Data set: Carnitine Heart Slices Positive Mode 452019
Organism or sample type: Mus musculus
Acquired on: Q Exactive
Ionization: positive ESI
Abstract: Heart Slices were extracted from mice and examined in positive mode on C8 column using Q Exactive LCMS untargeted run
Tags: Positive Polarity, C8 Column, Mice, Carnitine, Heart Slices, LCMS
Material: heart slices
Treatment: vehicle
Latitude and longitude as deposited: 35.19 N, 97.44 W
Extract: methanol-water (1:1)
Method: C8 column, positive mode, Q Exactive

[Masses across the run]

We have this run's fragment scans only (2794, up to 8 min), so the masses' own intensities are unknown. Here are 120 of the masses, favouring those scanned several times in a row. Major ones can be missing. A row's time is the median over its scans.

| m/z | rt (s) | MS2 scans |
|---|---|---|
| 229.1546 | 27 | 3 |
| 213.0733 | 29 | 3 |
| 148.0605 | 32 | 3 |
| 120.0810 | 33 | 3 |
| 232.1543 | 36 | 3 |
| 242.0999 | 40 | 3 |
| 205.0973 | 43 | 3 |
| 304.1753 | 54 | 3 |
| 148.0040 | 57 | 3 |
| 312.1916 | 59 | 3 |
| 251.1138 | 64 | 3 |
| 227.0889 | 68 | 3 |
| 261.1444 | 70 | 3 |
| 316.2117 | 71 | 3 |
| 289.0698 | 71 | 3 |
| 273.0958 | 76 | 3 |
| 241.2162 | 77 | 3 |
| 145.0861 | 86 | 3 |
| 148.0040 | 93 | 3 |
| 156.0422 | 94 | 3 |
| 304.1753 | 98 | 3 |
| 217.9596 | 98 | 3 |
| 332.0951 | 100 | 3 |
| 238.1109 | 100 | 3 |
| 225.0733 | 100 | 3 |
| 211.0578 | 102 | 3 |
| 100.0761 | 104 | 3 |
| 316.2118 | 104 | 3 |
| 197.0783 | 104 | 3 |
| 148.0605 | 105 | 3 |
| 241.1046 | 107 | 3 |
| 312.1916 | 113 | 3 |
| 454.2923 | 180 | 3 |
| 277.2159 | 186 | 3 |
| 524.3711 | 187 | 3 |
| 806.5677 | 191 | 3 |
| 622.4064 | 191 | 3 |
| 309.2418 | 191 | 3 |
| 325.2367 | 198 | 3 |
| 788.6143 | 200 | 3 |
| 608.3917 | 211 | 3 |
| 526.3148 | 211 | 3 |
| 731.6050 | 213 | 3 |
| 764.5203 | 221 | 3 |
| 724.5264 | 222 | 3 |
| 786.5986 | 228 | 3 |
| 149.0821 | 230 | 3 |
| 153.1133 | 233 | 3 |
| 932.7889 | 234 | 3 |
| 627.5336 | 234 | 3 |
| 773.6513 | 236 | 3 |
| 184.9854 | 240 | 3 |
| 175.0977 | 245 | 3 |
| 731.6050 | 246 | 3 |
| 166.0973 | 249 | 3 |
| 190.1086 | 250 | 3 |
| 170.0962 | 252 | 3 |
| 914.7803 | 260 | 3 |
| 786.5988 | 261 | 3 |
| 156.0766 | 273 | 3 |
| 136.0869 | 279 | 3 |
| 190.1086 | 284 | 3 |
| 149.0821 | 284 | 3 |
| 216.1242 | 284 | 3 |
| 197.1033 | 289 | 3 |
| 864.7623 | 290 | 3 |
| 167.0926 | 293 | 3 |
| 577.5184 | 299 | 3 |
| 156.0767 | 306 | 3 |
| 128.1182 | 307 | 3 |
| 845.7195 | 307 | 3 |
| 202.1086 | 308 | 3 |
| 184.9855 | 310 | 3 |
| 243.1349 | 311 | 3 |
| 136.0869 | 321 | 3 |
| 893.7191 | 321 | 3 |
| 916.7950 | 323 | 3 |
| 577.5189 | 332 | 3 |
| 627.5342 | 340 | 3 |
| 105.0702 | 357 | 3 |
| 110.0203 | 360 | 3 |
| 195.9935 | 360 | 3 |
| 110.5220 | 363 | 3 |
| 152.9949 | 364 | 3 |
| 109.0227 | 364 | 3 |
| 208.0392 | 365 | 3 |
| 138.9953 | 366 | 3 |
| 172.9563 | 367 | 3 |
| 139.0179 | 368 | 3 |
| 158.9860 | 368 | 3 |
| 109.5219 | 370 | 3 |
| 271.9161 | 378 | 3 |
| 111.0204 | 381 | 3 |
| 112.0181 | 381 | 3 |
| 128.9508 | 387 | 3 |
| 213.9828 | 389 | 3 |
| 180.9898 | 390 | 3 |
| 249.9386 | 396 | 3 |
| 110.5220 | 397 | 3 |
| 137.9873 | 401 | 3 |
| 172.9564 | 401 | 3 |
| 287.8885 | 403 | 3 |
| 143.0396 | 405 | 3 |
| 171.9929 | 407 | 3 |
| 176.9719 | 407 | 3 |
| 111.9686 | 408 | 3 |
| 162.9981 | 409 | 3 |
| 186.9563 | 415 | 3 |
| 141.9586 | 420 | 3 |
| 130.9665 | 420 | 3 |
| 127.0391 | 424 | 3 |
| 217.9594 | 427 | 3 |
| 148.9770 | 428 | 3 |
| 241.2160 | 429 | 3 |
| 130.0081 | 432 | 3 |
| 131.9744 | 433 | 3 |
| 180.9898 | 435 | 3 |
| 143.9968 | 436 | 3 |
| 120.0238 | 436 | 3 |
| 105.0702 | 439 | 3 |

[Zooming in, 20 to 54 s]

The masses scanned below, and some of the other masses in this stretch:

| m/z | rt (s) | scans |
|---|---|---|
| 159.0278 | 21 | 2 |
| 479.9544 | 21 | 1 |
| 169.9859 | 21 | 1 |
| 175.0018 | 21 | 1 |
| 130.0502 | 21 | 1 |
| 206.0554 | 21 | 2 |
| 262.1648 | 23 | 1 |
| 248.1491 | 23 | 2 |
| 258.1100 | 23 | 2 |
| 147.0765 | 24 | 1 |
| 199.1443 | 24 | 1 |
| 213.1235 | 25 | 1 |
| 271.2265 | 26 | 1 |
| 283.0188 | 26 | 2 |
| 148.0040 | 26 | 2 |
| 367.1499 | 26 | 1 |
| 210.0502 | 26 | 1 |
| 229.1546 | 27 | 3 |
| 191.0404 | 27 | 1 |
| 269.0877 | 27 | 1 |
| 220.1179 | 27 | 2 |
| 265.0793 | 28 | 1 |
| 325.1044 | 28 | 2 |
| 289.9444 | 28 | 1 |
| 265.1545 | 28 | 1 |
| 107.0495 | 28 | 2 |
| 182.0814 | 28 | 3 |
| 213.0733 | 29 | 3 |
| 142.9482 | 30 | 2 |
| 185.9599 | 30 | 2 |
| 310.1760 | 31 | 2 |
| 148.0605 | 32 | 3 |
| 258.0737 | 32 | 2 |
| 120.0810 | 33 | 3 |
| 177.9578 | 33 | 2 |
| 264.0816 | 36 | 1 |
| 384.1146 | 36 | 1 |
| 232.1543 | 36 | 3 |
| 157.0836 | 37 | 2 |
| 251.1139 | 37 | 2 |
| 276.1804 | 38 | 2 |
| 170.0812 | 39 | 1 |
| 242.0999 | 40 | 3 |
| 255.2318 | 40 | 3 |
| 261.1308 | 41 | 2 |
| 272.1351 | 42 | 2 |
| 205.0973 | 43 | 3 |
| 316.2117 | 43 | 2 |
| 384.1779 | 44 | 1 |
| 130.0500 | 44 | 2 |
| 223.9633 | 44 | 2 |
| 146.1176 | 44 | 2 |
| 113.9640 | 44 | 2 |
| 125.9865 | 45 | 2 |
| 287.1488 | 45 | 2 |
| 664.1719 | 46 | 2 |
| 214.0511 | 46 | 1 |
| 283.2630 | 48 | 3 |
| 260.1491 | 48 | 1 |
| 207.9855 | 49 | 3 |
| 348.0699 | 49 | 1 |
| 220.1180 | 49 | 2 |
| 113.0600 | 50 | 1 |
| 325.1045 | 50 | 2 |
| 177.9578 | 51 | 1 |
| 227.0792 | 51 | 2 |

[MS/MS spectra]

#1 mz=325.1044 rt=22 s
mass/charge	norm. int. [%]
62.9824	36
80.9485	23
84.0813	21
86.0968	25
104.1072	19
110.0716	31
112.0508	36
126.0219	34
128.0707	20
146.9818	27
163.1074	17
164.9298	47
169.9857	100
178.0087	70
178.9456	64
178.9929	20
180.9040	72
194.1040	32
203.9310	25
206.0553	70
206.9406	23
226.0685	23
By mass alone: 112.0508 C4H6N3O+, 110.0716 C5H8N3+, 104.1072 C5H14NO+, 86.0968 C5H12N+, 84.0813 C5H10N+. Possible markers: 110.0716 (histidine immonium), 104.1072 (choline), 86.0968 (leucine or isoleucine immonium).

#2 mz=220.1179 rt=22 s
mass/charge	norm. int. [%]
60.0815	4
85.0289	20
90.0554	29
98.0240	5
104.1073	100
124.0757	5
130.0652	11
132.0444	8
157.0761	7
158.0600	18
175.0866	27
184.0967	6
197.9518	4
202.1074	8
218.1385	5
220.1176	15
[M+H]+ of C9H17NO5; best candidate, uncertain: pantothenic acid, CC(C)(CO)C(O)C(=O)NCCC(=O)O. (p = 0.64).
Peaks: 60.0815 C3H10N+ | 85.0289 C4H5O2+ | 90.0554 C3H8NO2+ | 98.0240 C4H4NO2+ | 104.1073 C5H14NO+ | 124.0757 C7H10NO+ | 130.0652 C9H8N+ | 132.0444 C8H6NO+ | 184.0967 C9H14NO3+ | 202.1074 C9H16NO4+ | 220.1176 C9H18NO5+ (precursor)
Ranked candidates for C9H17NO5 [M+H]+: pantothenic acid, CC(C)(CO)C(O)C(=O)NCCC(=O)O 0.64 | CC(C)(CO)C(O)C(=O)OCCC(N)=O 0.09 | 3-[(2,4-dihydroxy-4-methylpentanoyl)amino]propanoic acid, CC(C)(O)CC(O)C(=O)NCCC(=O)O 0.05 | 3-[(3,5-dihydroxy-3-methylpentanoyl)amino]propanoic acid, CC(O)(CCO)CC(=O)NCCC(=O)O 0.04 | other 0.18

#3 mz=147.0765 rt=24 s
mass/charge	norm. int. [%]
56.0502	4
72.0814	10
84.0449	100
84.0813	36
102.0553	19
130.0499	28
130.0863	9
[M+H]+ of C5H10N2O3. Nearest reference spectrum Glutamine, N=C(O)CCC(N)C(=O)O; the fit is partial, so an isomer is as likely. (Organic acids and derivatives / Carboxylic acids and derivatives).
Peaks: 56.0502 C3H6N+ | 84.0449 C4H6NO+ | 102.0553 C4H8NO2+ | 130.0499 C5H8NO3+

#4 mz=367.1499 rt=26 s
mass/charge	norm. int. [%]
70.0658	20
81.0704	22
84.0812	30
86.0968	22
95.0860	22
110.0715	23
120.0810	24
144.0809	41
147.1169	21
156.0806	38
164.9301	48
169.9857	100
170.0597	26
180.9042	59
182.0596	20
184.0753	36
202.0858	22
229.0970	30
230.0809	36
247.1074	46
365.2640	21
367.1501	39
By mass alone: 156.0806 C11H10N+, 147.1169 C11H15+, 144.0809 C10H10N+, 120.0810 C8H10N+, 110.0715 C5H8N3+, 95.0860 C7H11+, 86.0968 C5H12N+, 84.0812 C5H10N+, 81.0704 C6H9+, 70.0658 C4H8N+. Possible markers: 120.0810 (phenylalanine immonium), 110.0715 (histidine immonium), 84.0812 (lysine or pipecolate immonium).

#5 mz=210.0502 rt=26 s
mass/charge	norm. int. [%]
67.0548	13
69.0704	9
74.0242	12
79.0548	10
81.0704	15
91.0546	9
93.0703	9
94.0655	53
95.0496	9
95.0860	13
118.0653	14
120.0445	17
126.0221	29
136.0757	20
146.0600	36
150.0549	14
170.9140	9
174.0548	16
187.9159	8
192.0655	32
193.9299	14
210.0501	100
By mass alone: 74.0242 C2H4NO2+.

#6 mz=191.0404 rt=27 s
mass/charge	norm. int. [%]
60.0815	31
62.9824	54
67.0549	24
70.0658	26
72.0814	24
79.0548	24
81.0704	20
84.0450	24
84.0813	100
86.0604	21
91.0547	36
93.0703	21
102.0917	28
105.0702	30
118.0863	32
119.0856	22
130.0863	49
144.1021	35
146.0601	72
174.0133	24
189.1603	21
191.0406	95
Elutes with scan 3, and together they fit one molecule, C5H10N2O3, as [M+H]+ there and [M+2Na-H]+ here. Without that clue: Not annotated.

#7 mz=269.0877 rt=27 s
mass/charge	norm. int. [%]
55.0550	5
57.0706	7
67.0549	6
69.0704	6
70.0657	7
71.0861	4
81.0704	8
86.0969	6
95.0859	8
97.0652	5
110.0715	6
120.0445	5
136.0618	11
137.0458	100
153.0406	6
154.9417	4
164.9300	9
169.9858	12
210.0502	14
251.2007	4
[M+H]+ of C10H12N4O5, probably Inosine, O=c1nc[nH]c2c1ncn2C1OC(CO)C(O)C1O. (p = 0.73).
Peaks: 55.0550 C4H7+ | 57.0706 C4H9+ | 67.0549 C5H7+ | 69.0704 C5H9+ | 70.0657 C4H8N+ | 81.0704 C6H9+ | 95.0859 C7H11+ | 97.0652 C6H9O+ | 110.0715 C5H8N3+ | 120.0445 C7H6NO+ | 136.0618 C4H10NO4+ | 137.0458 C5H5N4O+ (*n1cnc2c(=O)nc[nH]c21) | 153.0406 C5H5N4O2+
Ranked candidates for C10H12N4O5 [M+H]+: Inosine, O=c1nc[nH]c2c1ncn2C1OC(CO)C(O)C1O 0.73 | Allopurinol riboside, OCC1OC(n2ncc3c(O)ncnc32)C(O)C1O 0.16 | other 0.11

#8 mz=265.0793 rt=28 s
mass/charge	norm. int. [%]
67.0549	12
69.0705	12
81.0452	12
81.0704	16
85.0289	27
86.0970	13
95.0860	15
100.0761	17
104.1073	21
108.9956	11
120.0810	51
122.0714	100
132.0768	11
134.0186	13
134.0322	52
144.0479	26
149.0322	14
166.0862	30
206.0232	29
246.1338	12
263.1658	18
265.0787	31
Likely formula C10H14N2O5 ([M+Na]+, ion C10H14N2NaO5+). This scan alone may not settle the call. (p = 0.77).
Peaks: 67.0549 C5H7+ | 69.0705 C5H9+ | 81.0452 C4H5N2+ | 81.0704 C6H9+ | 85.0289 C4H5O2+ | 86.0970 C5H12N+ | 95.0860 C7H11+ | 100.0761 C5H10NO+ | 120.0810 C8H10N+ | 149.0322 C5H6N2NaO2+ | 166.0862 C9H12NO2+ | 265.0787 C10H14N2NaO5+ (precursor)
Ranked candidates for C10H14N2O5 [M+Na]+: Thymidine, Cc1cn(C2CC(O)C(CO)O2)c(=O)[nH]c1=O 0.12 | other 0.88

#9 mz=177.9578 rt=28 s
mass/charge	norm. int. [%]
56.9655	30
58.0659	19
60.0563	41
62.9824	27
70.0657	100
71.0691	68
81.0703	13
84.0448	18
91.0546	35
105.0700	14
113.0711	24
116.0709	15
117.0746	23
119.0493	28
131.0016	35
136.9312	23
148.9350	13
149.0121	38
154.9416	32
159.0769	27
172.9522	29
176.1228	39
Reads as inorganic or metal-containing ion. This scan alone may not settle the call. (p = 0.78)

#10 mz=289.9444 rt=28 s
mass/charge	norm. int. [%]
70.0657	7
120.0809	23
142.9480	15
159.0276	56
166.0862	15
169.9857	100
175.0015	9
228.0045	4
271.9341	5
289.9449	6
By mass alone: 70.0657 C4H8N+.

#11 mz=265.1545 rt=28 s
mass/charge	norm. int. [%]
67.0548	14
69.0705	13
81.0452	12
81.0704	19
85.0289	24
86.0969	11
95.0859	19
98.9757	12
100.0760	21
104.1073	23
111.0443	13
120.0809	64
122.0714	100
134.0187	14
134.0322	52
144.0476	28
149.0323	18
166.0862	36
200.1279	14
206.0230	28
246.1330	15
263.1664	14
Tentative composition C14H21N2O3+. The call may need more than this one scan. (p = 0.80).
Peaks: 67.0548 C5H7+ | 69.0705 C5H9+ | 81.0452 C4H5N2+ | 81.0704 C6H9+ | 85.0289 C4H5O2+ | 86.0969 C5H12N+ | 95.0859 C7H11+ | 100.0760 C5H10NO+ | 104.1073 C5H14NO+ | 111.0443 C6H7O2+ | 120.0809 C8H10N+ | 166.0862 C9H12NO2+ | 200.1279 C10H18NO3+
Ranked candidates for C14H20N2O3 [M+H]+: 2-(5-aminopentanoylamino)-3-phenylpropanoic acid, NCCCCC(=O)NC(Cc1ccccc1)C(=O)O 0.42 | other 0.58

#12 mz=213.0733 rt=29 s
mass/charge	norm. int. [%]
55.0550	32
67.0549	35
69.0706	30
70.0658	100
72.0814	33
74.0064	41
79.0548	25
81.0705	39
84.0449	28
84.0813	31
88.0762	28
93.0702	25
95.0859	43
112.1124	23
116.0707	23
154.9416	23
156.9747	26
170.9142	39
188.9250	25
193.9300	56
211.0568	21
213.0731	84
By mass alone: 84.0449 C4H6NO+, 81.0705 C6H9+, 69.0706 C5H9+, 67.0549 C5H7+, 55.0550 C4H7+. Possible markers: 84.0449 (glutamate or glutamine fragment).

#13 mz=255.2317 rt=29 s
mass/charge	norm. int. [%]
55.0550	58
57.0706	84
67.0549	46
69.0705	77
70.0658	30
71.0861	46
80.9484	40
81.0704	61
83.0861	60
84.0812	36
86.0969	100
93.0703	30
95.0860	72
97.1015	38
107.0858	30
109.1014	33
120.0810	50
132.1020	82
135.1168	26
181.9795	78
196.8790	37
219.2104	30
By mass alone: 109.1014 C8H13+, 97.1015 C7H13+, 95.0860 C7H11+, 83.0861 C6H11+, 81.0704 C6H9+, 71.0861 C5H11+, 69.0705 C5H9+, 67.0549 C5H7+, 57.0706 C4H9+, 55.0550 C4H7+.

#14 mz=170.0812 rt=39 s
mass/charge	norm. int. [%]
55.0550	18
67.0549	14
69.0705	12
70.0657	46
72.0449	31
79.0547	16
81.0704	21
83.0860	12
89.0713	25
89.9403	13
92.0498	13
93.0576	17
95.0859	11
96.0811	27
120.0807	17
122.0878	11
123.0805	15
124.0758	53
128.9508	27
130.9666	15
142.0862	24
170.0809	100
Composition C8H12NO3+; not identified further. (p = 0.94).
Peaks: 55.0550 C4H7+ | 67.0549 C5H7+ | 69.0705 C5H9+ | 70.0657 C4H8N+ | 72.0449 C3H6NO+ | 79.0547 C6H7+ | 81.0704 C6H9+ | 83.0860 C6H11+ | 92.0498 C6H6N+ | 93.0576 C6H7N+• | 95.0859 C7H11+ | 96.0811 C6H10N+ | 124.0758 C7H10NO+ | 142.0862 C7H12NO2+ | 170.0809 C8H12NO3+ (precursor)

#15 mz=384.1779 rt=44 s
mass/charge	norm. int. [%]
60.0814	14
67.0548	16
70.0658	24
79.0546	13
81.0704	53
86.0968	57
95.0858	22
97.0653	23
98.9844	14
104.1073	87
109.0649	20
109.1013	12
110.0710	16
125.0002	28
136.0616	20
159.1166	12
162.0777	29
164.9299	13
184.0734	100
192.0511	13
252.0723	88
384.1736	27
Tentatively the lipid LPC 7:1;O (C15H30NO8P, [M+H]+). (p = 0.62).
Peaks: 60.0814 C3H10N+ | 67.0548 C5H7+ | 70.0658 C4H8N+ | 79.0546 C6H7+ | 81.0704 C6H9+ | 86.0968 C5H12N+ | 95.0858 C7H11+ | 97.0653 C6H9O+ | 98.9844 H4O4P+ | 104.1073 C5H14NO+ | 109.0649 C7H9O+ | 109.1013 C8H13+ | 125.0002 C2H6O4P+ | 136.0616 C4H10NO4+ | 159.1166 C12H15+ | 184.0734 C5H15NO4P+

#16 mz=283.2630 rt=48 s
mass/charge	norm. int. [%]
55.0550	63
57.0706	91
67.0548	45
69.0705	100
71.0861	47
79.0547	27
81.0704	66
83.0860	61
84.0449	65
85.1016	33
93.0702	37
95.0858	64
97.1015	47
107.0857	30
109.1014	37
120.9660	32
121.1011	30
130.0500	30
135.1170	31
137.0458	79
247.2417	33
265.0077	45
By mass alone: 109.1014 C8H13+, 97.1015 C7H13+, 95.0858 C7H11+, 85.1016 C6H13+, 83.0860 C6H11+, 81.0704 C6H9+, 79.0547 C6H7+, 71.0861 C5H11+, 69.0705 C5H9+, 67.0548 C5H7+, 57.0706 C4H9+, 55.0550 C4H7+.

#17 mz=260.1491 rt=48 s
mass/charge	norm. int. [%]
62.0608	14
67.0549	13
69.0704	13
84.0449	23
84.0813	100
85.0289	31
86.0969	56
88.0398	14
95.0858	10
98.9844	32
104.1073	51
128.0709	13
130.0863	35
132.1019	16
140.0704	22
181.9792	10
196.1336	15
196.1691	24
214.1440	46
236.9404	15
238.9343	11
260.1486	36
Tentative composition C12H22NO5+. (p = 0.65). Class: Carboxylic acids and derivatives.
Peaks: 62.0608 C2H8NO+ | 67.0549 C5H7+ | 69.0704 C5H9+ | 84.0449 C4H6NO+ | 84.0813 C5H10N+ | 85.0289 C4H5O2+ | 86.0969 C5H12N+ | 88.0398 C3H6NO2+ | 95.0858 C7H11+ | 104.1073 C5H14NO+ | 128.0709 C6H10NO2+ | 130.0863 C6H12NO2+ | 132.1019 C6H14NO2+ | 140.0704 C7H10NO2+ | 196.1336 C11H18NO2+ | 214.1440 C11H20NO3+ | 260.1486 C12H22NO5+ (precursor)

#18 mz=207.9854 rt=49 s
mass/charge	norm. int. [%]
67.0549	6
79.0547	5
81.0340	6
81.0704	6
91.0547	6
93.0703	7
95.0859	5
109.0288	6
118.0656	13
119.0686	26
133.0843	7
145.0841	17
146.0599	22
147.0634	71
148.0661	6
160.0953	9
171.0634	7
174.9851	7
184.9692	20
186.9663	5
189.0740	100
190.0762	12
Not annotated.

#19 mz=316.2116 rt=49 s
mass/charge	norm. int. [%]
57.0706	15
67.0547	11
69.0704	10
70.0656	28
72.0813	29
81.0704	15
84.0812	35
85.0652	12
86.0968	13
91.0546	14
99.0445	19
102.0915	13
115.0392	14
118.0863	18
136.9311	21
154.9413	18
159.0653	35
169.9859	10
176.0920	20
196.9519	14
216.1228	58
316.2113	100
[M+H]+ of C16H29NO5; a weak lead is COC(=O)CCC(=O)OCCN1C(C)(C)CC(O)CC1(C)C or something close to it. (p = 0.50).
Peaks: 57.0706 C4H9+ | 67.0547 C5H7+ | 69.0704 C5H9+ | 70.0656 C4H8N+ | 72.0813 C4H10N+ | 81.0704 C6H9+ | 84.0812 C5H10N+ | 85.0652 C5H9O+ | 86.0968 C5H12N+ | 91.0546 C7H7+ | 99.0445 C5H7O2+ | 102.0915 C5H12NO+ | 115.0392 C5H7O3+ | 118.0863 C5H12NO2+ | 159.0653 C7H11O4+ | 176.0920 C7H14NO4+ | 216.1228 C10H18NO4+ | 316.2113 C16H30NO5+ (precursor)
Ranked candidates for C16H29NO5 [M+H]+: COC(=O)CCC(=O)OCCN1C(C)(C)CC(O)CC1(C)C 0.40 | C=C(CC(=O)OC)OOCCN1C(C)(C)CC(O)CC1(C)C 0.25 | other 0.35

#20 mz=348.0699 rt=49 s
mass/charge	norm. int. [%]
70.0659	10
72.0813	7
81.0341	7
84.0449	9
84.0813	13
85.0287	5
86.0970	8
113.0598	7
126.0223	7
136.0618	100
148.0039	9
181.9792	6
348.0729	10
[M+H]+ of C10H14N5O7P, probably adenosine 5'-monophosphate, Nc1ncnc2c1ncn2C1OC(COP(=O)(O)O)C(O)C1O. (p = 0.73). Class: Purine nucleotides.
Peaks: 70.0659 C4H8N+ | 72.0813 C4H10N+ | 81.0341 C5H5O+ | 84.0449 C4H6NO+ | 84.0813 C5H10N+ | 85.0287 C4H5O2+ | 86.0970 C5H12N+ | 113.0598 C6H9O2+ | 348.0729 C10H15N5O7P+ (precursor)
Ranked candidates for C10H14N5O7P [M+H]+: adenosine 5'-monophosphate, Nc1ncnc2c1ncn2C1OC(COP(=O)(O)O)C(O)C1O 0.73 | 2'-Adenylic acid, Nc1ncnc2c1ncn2C1OC(CO)C(O)C1OP(=O)(O)O 0.03 | other 0.24

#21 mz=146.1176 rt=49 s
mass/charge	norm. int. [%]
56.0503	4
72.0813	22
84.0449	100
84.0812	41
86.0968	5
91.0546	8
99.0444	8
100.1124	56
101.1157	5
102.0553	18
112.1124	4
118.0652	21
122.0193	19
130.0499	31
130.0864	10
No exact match. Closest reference: a known compound, CC(O)CNC(C)C(=O)O ([M+H]+ 148.0968), shifted by -1.9793 (+CH2 -O). Formula C7H15NO2, [M+H]+. Treat the relationship as a lead only.
Peaks: 72.0813 C4H10N+ | 84.0449 C4H6NO+ | 84.0812 C5H10N+ | 86.0968 C5H12N+ | 100.1124 C6H14N+ | 102.0553 C4H8NO2+ | 130.0864 C6H12NO2+

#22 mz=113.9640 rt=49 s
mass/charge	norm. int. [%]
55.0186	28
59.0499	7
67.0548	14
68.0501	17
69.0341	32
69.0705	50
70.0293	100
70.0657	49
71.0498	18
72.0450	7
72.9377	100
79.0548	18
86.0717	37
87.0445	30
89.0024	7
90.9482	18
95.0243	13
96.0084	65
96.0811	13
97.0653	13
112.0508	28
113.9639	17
No annotation.

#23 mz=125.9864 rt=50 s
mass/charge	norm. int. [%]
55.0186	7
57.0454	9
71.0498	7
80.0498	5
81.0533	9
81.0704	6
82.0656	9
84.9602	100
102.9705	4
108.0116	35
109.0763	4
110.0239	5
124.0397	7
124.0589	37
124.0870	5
No confident match or formula.

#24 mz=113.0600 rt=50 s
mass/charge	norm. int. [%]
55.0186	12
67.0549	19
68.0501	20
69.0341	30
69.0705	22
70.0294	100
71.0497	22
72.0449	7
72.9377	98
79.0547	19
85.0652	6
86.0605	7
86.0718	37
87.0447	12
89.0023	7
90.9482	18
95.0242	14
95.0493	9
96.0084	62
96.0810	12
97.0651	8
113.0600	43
Tentative composition C6H9O2+. May be an in-source fragment.

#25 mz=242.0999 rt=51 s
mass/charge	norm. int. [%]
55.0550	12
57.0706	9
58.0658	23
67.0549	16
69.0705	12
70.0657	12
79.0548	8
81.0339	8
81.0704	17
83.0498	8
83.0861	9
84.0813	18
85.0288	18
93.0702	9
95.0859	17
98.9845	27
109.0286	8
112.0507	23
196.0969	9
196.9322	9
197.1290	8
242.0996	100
Tentative composition C9H17NNaO5+. (p = 0.71).
Peaks: 55.0550 C4H7+ | 57.0706 C4H9+ | 58.0658 C3H8N+ | 67.0549 C5H7+ | 69.0705 C5H9+ | 70.0657 C4H8N+ | 79.0548 C6H7+ | 81.0339 C5H5O+ | 81.0704 C6H9+ | 83.0498 C5H7O+ | 83.0861 C6H11+ | 84.0813 C5H10N+ | 85.0288 C4H5O2+ | 93.0702 C7H9+ | 95.0859 C7H11+ | 109.0286 C6H5O2+ | 242.0996 C9H17NNaO5+ (precursor)
Ranked candidates for C9H17NO5 [M+Na]+: pantothenic acid, CC(C)(CO)C(O)C(=O)NCCC(=O)O 0.23 | other 0.77

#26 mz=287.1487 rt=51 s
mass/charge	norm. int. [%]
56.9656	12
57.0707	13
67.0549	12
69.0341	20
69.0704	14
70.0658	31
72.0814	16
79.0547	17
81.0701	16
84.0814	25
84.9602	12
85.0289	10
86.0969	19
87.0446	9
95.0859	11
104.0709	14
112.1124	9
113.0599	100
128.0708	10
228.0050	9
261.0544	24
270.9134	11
By mass alone: 128.0708 C6H10NO2+, 113.0599 C6H9O2+, 112.1124 C7H14N+, 104.0709 C4H10NO2+, 95.0859 C7H11+, 87.0446 C4H7O2+, 86.0969 C5H12N+, 85.0289 C4H5O2+, 84.0814 C5H10N+, 81.0701 C6H9+, 79.0547 C6H7+, 72.0814 C4H10N+, 70.0658 C4H8N+, 69.0704 C5H9+, 69.0341 C4H5O+, 67.0549 C5H7+, 57.0707 C4H9+. Possible markers: 86.0969 (leucine or isoleucine immonium), 84.0814 (lysine or pipecolate immonium), 70.0658 (proline immonium).

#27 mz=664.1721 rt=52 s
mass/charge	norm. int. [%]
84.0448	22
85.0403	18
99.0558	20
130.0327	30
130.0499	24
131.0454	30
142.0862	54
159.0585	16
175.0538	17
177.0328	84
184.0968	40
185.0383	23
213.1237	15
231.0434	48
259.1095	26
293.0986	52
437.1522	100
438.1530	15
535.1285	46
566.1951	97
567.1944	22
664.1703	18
By mass alone: 130.0499 C5H8NO3+, 99.0558 C4H7N2O+, 85.0403 C3H5N2O+, 84.0448 C4H6NO+. Possible markers: 84.0448 (glutamate or glutamine fragment).

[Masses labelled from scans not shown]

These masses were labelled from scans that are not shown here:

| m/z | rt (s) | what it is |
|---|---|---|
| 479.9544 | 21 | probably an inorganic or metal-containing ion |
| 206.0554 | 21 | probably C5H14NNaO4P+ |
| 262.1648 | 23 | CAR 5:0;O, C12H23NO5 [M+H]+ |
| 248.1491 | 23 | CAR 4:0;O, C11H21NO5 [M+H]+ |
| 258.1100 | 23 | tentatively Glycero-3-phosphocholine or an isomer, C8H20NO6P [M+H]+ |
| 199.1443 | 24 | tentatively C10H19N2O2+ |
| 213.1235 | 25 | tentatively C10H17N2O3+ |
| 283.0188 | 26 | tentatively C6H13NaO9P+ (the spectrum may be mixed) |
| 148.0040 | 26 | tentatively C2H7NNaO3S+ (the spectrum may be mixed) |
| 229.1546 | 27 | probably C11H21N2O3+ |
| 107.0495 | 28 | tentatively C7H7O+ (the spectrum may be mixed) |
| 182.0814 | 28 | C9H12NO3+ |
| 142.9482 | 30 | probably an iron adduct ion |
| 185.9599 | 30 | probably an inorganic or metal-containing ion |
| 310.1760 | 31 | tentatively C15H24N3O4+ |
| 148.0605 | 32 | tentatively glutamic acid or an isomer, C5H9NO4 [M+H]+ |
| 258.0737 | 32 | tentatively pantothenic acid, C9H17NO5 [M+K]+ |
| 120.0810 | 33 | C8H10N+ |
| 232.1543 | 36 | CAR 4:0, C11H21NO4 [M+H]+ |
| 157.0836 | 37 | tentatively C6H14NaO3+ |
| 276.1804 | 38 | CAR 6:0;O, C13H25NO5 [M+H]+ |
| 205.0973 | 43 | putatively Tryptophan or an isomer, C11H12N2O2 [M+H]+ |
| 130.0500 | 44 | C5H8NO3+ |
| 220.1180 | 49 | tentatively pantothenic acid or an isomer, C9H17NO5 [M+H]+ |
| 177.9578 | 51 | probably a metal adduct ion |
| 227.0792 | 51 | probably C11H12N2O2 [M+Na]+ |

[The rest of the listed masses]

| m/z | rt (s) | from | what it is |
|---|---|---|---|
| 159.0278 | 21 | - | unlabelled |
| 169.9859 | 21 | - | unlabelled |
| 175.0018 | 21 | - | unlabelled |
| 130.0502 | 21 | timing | probably [M+H-NH3]+ of the molecule that gives 147.0765 (tentatively Glutamine or an isomer) |
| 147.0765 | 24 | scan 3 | tentatively Glutamine or an isomer, C5H10N2O3 [M+H]+ |
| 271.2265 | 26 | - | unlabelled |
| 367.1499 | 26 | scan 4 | unlabelled |
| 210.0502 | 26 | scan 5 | unlabelled |
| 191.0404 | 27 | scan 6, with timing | probably [M+2Na-H]+ of the molecule that gives 147.0765 (tentatively Glutamine or an isomer) |
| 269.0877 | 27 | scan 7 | likely Inosine, C10H12N4O5 [M+H]+ |
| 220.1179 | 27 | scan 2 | tentatively pantothenic acid, C9H17NO5 [M+H]+ |
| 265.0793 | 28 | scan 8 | probably C10H14N2O5 [M+Na]+ |
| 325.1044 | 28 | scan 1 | unlabelled |
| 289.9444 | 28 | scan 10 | unlabelled |
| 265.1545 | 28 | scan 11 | tentatively C14H21N2O3+ |
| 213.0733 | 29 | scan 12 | unlabelled |
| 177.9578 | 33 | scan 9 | probably an inorganic or metal-containing ion |
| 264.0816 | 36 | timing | probably [M+2Na-H]+ of the molecule that gives 258.0737 (tentatively pantothenic acid) |
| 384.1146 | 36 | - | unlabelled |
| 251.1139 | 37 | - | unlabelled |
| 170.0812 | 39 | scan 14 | C8H12NO3+ |
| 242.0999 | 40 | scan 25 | tentatively C9H17NNaO5+ |
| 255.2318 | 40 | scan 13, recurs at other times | unlabelled (perhaps background, or a peak's tail) |
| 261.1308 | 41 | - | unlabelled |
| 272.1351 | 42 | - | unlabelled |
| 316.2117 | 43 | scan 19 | tentatively COC(=O)CCC(=O)OCCN1C(C)(C)CC(O)CC1(C)C or an isomer, C16H29NO5 [M+H]+, usually a lab contaminant |
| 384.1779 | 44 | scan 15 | tentatively LPC 7:1;O, C15H30NO8P [M+H]+ |
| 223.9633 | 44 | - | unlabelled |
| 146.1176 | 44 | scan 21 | probably C7H15NO2 [M+H]+ |
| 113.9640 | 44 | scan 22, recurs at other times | unlabelled (perhaps background, or a peak's tail) |
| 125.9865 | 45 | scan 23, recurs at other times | unlabelled (perhaps background, or a peak's tail) |
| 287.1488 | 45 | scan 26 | unlabelled |
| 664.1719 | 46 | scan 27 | unlabelled |
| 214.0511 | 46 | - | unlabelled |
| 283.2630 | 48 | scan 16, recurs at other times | unlabelled (perhaps background, or a peak's tail) |
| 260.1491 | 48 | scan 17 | tentatively C12H22NO5+ |
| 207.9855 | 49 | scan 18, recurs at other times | unlabelled (perhaps background, or a peak's tail) |
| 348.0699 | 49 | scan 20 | likely adenosine 5'-monophosphate, C10H14N5O7P [M+H]+ |
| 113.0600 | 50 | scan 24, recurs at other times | tentatively C6H9O2+ (perhaps background, or a peak's tail) |
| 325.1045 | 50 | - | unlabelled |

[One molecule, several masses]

- At 24 s, 3 masses probably come from one molecule, tentatively Glutamine or an isomer (C5H10N2O3): 147.0765 [M+H]+, 191.0404 [M+2Na-H]+ and 130.0502 [M+H-NH3]+.
- At 32 s, 2 masses probably come from one molecule, tentatively pantothenic acid (C9H17NO5): 258.0737 [M+K]+ and 264.0816 [M+2Na-H]+.